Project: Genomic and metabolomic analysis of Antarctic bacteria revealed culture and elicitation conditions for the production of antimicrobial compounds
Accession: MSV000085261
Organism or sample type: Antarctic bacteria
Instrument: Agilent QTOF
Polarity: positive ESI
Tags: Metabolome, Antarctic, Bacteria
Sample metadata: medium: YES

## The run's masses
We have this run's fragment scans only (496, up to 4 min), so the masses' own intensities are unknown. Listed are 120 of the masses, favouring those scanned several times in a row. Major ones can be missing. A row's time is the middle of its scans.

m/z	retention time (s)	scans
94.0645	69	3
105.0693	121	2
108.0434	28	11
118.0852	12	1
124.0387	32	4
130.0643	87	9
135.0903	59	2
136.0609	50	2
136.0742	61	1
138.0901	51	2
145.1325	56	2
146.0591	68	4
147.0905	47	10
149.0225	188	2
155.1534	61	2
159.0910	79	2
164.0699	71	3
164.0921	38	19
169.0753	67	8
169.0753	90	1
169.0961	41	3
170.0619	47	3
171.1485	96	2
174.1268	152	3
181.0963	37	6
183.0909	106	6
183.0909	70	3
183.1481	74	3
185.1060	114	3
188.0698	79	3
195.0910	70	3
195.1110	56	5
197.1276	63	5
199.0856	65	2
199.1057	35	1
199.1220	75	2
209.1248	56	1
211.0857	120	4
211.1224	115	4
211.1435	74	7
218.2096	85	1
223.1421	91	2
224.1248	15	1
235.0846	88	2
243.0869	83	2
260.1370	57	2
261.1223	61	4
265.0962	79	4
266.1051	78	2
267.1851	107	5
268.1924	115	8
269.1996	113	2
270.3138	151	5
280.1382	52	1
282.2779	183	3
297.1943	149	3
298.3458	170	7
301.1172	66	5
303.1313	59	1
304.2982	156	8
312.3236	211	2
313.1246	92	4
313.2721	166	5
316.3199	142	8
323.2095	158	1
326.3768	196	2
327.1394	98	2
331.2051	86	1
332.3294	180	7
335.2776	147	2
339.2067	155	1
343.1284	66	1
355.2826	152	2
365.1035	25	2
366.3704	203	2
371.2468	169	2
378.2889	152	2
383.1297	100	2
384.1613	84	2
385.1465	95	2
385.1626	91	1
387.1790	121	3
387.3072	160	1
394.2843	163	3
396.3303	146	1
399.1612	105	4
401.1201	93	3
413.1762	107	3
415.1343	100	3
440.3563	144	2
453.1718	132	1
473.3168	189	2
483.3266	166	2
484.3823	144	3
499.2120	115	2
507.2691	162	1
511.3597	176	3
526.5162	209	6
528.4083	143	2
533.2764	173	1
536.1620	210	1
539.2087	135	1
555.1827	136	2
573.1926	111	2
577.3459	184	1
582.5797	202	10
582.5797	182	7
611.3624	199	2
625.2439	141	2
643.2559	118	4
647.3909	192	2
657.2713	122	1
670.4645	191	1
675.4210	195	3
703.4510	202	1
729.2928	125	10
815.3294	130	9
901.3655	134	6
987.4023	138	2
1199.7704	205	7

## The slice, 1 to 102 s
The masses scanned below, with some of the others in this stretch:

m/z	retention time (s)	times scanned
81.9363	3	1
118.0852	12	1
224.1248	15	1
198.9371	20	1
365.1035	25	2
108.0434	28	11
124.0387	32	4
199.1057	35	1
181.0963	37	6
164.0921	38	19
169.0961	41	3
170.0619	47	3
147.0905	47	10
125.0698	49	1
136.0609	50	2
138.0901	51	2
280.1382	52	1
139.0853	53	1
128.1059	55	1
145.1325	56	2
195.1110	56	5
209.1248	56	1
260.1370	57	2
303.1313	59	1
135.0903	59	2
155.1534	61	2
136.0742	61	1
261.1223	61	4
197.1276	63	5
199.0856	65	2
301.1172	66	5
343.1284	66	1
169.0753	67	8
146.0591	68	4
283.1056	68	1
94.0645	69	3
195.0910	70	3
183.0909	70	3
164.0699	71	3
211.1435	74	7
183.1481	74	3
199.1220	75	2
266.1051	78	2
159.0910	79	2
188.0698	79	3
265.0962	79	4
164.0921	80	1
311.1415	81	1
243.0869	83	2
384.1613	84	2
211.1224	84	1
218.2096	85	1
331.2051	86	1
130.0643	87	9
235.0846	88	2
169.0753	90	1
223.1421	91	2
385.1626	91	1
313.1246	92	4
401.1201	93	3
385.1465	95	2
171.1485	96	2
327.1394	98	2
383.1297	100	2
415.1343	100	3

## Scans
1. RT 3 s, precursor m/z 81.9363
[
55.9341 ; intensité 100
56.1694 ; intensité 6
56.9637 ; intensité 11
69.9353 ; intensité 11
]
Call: Reads as inorganic or metal-containing ion.

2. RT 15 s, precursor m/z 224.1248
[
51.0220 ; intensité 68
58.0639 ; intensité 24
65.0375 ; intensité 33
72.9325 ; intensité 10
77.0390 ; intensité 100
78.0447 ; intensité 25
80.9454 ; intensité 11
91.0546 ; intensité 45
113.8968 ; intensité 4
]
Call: Tentative composition C12H18NO3+. A better scan would help confirm this.
Peak assignments:
  91.0546 C7H7+
  77.0390 C6H5+
  65.0375 C5H5+
  58.0639 C3H8N+
  51.0220 C4H3+

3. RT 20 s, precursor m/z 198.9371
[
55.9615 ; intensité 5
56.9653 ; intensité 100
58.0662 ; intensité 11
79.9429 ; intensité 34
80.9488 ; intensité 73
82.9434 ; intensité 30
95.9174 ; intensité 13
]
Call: Reads as inorganic or metal-containing ion.

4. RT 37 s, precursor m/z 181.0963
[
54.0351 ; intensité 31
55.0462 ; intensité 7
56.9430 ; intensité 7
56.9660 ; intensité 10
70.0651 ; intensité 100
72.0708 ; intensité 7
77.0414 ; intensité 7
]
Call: Composition C9H13N2O2+; not identified further. A better scan would help confirm this.
Peak assignments:
  70.0651 C4H8N+
  54.0351 C3H4N+

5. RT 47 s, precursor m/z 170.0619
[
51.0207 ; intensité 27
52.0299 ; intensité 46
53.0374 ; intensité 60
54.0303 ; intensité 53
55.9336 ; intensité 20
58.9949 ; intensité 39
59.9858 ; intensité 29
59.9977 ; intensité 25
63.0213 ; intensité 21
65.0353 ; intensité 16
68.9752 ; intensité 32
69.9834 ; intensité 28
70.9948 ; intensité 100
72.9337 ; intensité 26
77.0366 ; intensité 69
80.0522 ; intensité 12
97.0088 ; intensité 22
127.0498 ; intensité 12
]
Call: Tentative composition C8H12NOS+. A better scan would help confirm this. Some main peaks are unassigned, so the spectrum may be mixed.

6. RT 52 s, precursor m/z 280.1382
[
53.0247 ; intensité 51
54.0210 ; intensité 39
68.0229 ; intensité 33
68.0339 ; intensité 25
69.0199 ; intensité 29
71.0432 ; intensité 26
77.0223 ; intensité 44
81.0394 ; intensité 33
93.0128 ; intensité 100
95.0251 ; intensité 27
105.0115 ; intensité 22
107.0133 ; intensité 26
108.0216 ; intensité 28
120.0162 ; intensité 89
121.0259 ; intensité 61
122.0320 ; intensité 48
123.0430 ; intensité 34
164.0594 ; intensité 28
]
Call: Tentative composition C14H19N2O4+. What was isolated is the M+1 isotope of that ion.

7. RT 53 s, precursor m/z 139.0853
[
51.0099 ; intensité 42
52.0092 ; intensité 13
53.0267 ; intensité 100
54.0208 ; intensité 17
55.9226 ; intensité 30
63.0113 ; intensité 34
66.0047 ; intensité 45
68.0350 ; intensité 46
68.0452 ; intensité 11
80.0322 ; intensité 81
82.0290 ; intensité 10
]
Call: Likely formula C7H10N2O ([M+H]+, ion C7H11N2O+). A better scan would help confirm this.
Peak assignments:
  82.0290 C4H4NO+ (loss of C3H7N)
Candidates for C7H10N2O [M+H]+, with the chance of each:
  11% 2,4-Diaminoanisole, COc1ccc(N)cc1N
  89% not listed

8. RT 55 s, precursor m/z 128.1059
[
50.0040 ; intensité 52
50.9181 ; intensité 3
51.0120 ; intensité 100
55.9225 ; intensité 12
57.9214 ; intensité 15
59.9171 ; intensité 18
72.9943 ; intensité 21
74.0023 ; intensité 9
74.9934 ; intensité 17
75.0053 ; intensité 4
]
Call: Tentative composition C7H14NO+. Some main peaks are unassigned, so the spectrum may be mixed.

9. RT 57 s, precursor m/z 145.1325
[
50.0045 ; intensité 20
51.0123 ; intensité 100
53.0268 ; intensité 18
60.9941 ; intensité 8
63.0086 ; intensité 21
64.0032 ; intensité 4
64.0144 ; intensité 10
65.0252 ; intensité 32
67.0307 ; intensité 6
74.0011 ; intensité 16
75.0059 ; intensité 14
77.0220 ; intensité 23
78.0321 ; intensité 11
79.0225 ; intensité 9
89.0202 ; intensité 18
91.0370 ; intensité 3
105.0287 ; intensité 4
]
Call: Likely formula C7H16N2O ([M+H]+, ion C7H17N2O+). Some main peaks are unassigned, so the spectrum may be mixed.

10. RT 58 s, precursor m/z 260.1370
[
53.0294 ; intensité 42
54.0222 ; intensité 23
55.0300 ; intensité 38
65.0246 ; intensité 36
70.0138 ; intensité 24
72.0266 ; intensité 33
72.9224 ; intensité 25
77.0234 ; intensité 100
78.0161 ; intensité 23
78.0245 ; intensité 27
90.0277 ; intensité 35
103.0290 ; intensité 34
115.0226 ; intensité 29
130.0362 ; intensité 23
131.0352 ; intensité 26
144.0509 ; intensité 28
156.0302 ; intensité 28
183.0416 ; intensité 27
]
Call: Small ions: 55.0300 C2H3N2+.

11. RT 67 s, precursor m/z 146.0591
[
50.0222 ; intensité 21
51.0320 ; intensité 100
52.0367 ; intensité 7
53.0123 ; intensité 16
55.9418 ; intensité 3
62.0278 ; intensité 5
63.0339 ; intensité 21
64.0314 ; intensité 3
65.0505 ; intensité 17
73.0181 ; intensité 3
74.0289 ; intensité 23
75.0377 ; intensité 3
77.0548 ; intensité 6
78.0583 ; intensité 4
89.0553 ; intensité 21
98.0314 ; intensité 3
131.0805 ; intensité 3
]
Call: Composition C9H8NO+; not identified further. A better scan would help confirm this. Some main peaks are unassigned, so the spectrum may be mixed.

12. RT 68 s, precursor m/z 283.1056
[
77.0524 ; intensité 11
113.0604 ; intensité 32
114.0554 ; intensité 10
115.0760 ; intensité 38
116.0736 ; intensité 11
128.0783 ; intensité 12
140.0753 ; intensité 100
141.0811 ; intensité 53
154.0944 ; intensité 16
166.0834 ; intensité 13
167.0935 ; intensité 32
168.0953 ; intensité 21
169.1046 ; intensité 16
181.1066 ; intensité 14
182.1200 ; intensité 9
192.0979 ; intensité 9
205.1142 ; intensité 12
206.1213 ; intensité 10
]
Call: Composition C16H15N2O3+; not identified further. A better scan would help confirm this. Some main peaks are unassigned, so the spectrum may be mixed.

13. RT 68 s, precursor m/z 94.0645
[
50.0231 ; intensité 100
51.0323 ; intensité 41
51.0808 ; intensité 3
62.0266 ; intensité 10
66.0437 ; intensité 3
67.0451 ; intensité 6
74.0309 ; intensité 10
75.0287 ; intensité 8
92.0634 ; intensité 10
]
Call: Composition C6H8N+; not identified further. Some main peaks are unassigned, so the spectrum may be mixed.

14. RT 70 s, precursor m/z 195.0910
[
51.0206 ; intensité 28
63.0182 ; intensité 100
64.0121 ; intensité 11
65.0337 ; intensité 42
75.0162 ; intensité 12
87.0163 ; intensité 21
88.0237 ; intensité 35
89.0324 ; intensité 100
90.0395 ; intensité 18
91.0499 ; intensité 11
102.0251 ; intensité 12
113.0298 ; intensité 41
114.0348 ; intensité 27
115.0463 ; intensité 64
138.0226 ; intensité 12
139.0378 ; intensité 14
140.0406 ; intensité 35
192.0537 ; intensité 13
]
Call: Composition C13H11N2+; not identified further. A better scan would help confirm this. Some main peaks are unassigned, so the spectrum may be mixed.

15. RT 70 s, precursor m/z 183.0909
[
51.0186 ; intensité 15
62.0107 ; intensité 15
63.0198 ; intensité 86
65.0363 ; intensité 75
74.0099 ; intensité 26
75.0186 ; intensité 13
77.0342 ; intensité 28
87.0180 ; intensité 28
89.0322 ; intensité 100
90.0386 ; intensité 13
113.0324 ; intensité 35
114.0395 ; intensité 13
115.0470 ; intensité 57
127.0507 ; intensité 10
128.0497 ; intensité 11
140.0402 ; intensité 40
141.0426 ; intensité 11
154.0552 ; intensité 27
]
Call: Composition C12H11N2+; not identified further. A better scan would help confirm this. Some main peaks are unassigned, so the spectrum may be mixed.

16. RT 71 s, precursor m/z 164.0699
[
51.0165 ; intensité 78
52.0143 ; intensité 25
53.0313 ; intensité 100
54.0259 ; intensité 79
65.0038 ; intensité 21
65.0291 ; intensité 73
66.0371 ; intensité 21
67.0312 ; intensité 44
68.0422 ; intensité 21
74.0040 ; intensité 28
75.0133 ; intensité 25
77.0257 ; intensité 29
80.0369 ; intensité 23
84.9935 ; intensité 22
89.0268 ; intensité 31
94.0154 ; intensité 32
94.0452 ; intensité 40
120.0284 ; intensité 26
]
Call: Tentative composition C9H10NO2+. A better scan would help confirm this. Some main peaks are unassigned, so the spectrum may be mixed.

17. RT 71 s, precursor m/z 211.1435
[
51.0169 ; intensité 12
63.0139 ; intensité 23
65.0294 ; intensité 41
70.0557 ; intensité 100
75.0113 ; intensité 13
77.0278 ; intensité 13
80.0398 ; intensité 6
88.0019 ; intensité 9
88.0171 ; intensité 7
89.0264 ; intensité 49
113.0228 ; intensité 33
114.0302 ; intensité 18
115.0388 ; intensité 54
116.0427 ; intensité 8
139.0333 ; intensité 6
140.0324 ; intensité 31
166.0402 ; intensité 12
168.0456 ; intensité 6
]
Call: Tentative composition C11H19N2O2+. A better scan would help confirm this. Some main peaks are unassigned, so the spectrum may be mixed.

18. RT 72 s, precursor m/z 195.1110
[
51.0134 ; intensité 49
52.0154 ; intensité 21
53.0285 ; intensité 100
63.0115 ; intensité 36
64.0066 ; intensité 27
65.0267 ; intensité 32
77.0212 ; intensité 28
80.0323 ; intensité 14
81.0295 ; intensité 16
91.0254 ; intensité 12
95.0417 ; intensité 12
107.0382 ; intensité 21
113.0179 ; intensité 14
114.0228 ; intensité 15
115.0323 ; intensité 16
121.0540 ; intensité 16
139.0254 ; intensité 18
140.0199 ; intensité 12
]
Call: Unassigned.

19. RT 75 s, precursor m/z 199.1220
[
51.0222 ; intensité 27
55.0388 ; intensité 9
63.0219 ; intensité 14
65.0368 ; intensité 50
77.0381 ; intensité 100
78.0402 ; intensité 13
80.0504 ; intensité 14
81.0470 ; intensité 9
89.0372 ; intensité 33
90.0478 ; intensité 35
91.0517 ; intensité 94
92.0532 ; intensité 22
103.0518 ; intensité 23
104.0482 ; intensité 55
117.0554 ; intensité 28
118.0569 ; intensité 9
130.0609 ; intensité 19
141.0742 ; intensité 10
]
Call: Tentative composition C13H15N2+. The call may need more than this one scan.
Peak assignments:
  104.0482 C7H6N+ (loss of C6H9N)
  89.0372 C7H5+
  80.0504 C5H6N+
  77.0381 C6H5+
  65.0368 C5H5+
  63.0219 C5H3+
  51.0222 C4H3+

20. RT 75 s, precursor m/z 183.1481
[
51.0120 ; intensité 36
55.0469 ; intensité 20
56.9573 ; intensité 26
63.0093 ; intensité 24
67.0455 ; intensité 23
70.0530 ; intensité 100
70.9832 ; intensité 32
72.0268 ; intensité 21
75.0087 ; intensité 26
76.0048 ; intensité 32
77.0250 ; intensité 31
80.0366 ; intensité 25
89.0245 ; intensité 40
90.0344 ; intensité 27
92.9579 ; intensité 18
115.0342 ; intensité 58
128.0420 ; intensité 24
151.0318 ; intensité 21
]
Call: Tentative composition C10H19N2O+. A better scan would help confirm this. Some main peaks are unassigned, so the spectrum may be mixed.

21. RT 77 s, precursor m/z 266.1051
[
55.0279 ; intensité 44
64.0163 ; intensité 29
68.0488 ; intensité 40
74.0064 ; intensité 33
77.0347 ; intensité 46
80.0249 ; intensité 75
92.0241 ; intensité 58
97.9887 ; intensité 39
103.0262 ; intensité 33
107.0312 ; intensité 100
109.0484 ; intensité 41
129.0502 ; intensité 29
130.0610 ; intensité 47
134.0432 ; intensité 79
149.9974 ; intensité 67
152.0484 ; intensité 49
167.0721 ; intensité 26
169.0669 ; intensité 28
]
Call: Small ions: 55.0279 C2H3N2+.

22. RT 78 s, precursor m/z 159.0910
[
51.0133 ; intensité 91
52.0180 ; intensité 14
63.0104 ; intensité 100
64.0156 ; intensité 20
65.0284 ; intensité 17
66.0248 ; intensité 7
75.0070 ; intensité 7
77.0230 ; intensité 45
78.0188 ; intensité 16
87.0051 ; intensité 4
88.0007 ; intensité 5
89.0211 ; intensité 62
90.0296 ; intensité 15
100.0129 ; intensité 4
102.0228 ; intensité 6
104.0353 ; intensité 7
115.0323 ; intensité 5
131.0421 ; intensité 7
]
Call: Tentative composition C10H11N2+. Some main peaks are unassigned, so the spectrum may be mixed.

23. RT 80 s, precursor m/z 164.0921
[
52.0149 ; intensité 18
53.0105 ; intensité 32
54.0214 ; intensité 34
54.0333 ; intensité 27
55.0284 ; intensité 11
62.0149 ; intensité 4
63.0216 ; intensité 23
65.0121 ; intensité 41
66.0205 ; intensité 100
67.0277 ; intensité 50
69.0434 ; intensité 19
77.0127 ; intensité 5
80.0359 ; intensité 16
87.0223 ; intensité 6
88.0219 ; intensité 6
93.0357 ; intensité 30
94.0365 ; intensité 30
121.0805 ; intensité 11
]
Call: [M+H]+ of C7H9N5, probably 6-dimethylaminopurine, CN(C)c1ncnc2nc[nH]c12.
Peak assignments:
  77.0127 C4HN2+ (loss of C3H9N3)
  69.0434 C3H5N2+ (loss of C4H5N3)
  67.0277 C3H3N2+ (loss of C4H7N3)
  65.0121 C3HN2+ (loss of C4H9N3)
  55.0284 C2H3N2+
  54.0333 C3H4N+
Candidates for C7H9N5 [M+H]+, with the chance of each:
  85% 6-dimethylaminopurine, CN(C)c1ncnc2nc[nH]c12
  15% not listed

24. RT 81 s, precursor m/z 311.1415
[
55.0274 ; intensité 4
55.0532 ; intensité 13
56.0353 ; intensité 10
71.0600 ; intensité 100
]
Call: Small ions: 71.0600 C3H7N2+, 55.0532 C4H7+. Candidate ion formulas, none certain: C15H23N2O3S+ 0.47.

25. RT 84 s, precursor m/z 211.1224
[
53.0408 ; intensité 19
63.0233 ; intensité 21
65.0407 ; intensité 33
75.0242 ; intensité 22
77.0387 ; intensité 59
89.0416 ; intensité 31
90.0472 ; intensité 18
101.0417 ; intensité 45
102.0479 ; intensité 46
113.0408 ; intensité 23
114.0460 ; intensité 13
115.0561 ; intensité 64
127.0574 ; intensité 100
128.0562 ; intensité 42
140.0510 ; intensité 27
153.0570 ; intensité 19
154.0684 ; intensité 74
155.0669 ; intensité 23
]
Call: Tentative composition C14H15N2+. A better scan would help confirm this. Some main peaks are unassigned, so the spectrum may be mixed.

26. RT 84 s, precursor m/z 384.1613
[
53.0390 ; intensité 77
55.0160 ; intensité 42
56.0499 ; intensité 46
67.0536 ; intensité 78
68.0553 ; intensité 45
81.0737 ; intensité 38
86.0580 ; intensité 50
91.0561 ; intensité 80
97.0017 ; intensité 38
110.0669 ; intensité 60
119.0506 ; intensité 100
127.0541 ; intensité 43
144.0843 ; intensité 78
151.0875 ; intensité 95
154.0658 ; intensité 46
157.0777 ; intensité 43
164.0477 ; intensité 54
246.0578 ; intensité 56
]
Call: Small ions: 127.0541 C10H7+, 56.0499 C3H6N+, 55.0160 C3H3O+, 53.0390 C4H5+.

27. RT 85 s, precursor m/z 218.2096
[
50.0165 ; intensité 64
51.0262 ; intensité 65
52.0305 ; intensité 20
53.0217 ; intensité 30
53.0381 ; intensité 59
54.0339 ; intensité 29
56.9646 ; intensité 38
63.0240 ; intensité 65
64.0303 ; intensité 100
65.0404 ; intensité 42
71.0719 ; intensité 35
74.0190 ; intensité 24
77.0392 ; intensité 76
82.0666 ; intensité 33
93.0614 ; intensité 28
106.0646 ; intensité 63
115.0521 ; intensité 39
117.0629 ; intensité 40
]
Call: Tentative composition C12H28NO2+. A better scan would help confirm this.

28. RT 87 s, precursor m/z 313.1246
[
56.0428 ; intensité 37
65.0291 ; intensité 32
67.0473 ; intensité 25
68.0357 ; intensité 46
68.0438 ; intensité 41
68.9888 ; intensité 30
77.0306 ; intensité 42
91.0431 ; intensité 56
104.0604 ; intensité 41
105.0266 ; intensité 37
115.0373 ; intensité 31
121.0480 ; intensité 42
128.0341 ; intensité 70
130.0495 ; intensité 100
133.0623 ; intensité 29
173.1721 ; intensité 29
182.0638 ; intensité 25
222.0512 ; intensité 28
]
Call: Losses from the precursor: C6H12O6 to 133.0623. Small ions: 130.0495 C5H8NO3+.

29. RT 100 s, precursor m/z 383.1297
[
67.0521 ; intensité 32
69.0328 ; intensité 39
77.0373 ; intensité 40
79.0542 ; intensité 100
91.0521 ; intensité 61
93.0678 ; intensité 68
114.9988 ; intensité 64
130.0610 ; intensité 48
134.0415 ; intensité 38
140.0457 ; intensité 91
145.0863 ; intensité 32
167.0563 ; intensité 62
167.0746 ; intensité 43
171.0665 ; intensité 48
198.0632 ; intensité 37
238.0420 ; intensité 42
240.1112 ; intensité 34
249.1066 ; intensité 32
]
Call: Tentative composition C16H24NaO9+.
Peak assignments:
  249.1066 C12H18NaO4+
  145.0863 C7H13O3+
  114.9988 C2H4NaO4+
  79.0542 C6H7+
  69.0328 C4H5O+

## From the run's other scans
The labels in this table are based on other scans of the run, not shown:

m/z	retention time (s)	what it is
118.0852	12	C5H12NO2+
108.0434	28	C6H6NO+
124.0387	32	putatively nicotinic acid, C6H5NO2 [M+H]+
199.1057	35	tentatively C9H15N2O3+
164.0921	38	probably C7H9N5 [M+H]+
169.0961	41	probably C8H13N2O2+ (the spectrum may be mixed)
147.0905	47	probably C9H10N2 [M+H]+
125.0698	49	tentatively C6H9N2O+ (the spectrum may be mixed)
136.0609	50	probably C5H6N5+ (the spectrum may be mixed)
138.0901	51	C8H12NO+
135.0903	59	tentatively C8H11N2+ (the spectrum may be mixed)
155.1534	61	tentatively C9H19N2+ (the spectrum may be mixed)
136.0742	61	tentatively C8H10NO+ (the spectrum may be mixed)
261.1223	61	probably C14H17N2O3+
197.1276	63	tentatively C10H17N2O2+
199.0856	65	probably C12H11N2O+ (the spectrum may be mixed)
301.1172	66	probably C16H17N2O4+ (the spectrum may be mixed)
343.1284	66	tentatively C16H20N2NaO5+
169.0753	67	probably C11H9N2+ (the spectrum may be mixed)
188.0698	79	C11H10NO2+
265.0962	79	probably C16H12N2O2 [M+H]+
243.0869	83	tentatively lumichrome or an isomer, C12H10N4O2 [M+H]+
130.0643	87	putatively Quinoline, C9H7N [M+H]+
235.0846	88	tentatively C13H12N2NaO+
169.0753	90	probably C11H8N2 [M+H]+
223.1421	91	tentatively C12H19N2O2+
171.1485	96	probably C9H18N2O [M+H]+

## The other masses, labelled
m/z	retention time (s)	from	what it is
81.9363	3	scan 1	probably an inorganic or metal-containing ion
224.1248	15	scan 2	tentatively C12H18NO3+
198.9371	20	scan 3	probably an inorganic or metal-containing ion
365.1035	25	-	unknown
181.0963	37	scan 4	probably C9H13N2O2+
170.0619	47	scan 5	tentatively C8H12NOS+ (the spectrum may be mixed)
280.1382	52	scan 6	perhaps an isotope peak of C14H19N2O4+
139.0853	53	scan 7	probably C7H10N2O [M+H]+
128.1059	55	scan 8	tentatively C7H14NO+ (the spectrum may be mixed)
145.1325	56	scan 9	probably C7H16N2O [M+H]+ (the spectrum may be mixed)
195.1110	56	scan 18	unknown
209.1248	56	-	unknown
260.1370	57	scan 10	unknown
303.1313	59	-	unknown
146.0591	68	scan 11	probably C9H8NO+ (the spectrum may be mixed)
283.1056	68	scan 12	probably C16H15N2O3+ (the spectrum may be mixed)
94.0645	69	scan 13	probably C6H8N+ (the spectrum may be mixed)
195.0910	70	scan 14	probably C13H11N2+ (the spectrum may be mixed)
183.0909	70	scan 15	probably C12H11N2+ (the spectrum may be mixed)
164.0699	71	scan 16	tentatively C9H10NO2+ (the spectrum may be mixed)
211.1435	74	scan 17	tentatively C11H19N2O2+ (the spectrum may be mixed)
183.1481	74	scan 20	tentatively C10H19N2O+ (the spectrum may be mixed)
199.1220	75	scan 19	tentatively C13H15N2+
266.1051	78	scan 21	unknown
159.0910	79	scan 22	tentatively C10H11N2+ (the spectrum may be mixed)
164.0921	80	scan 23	likely 6-dimethylaminopurine, C7H9N5 [M+H]+
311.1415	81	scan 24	unknown
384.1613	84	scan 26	unknown
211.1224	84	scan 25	tentatively C14H15N2+ (the spectrum may be mixed)
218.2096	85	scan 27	tentatively C12H28NO2+
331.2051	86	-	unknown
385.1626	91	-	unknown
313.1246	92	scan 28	unknown
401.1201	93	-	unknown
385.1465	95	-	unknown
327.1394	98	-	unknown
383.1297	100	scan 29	tentatively C16H24NaO9+
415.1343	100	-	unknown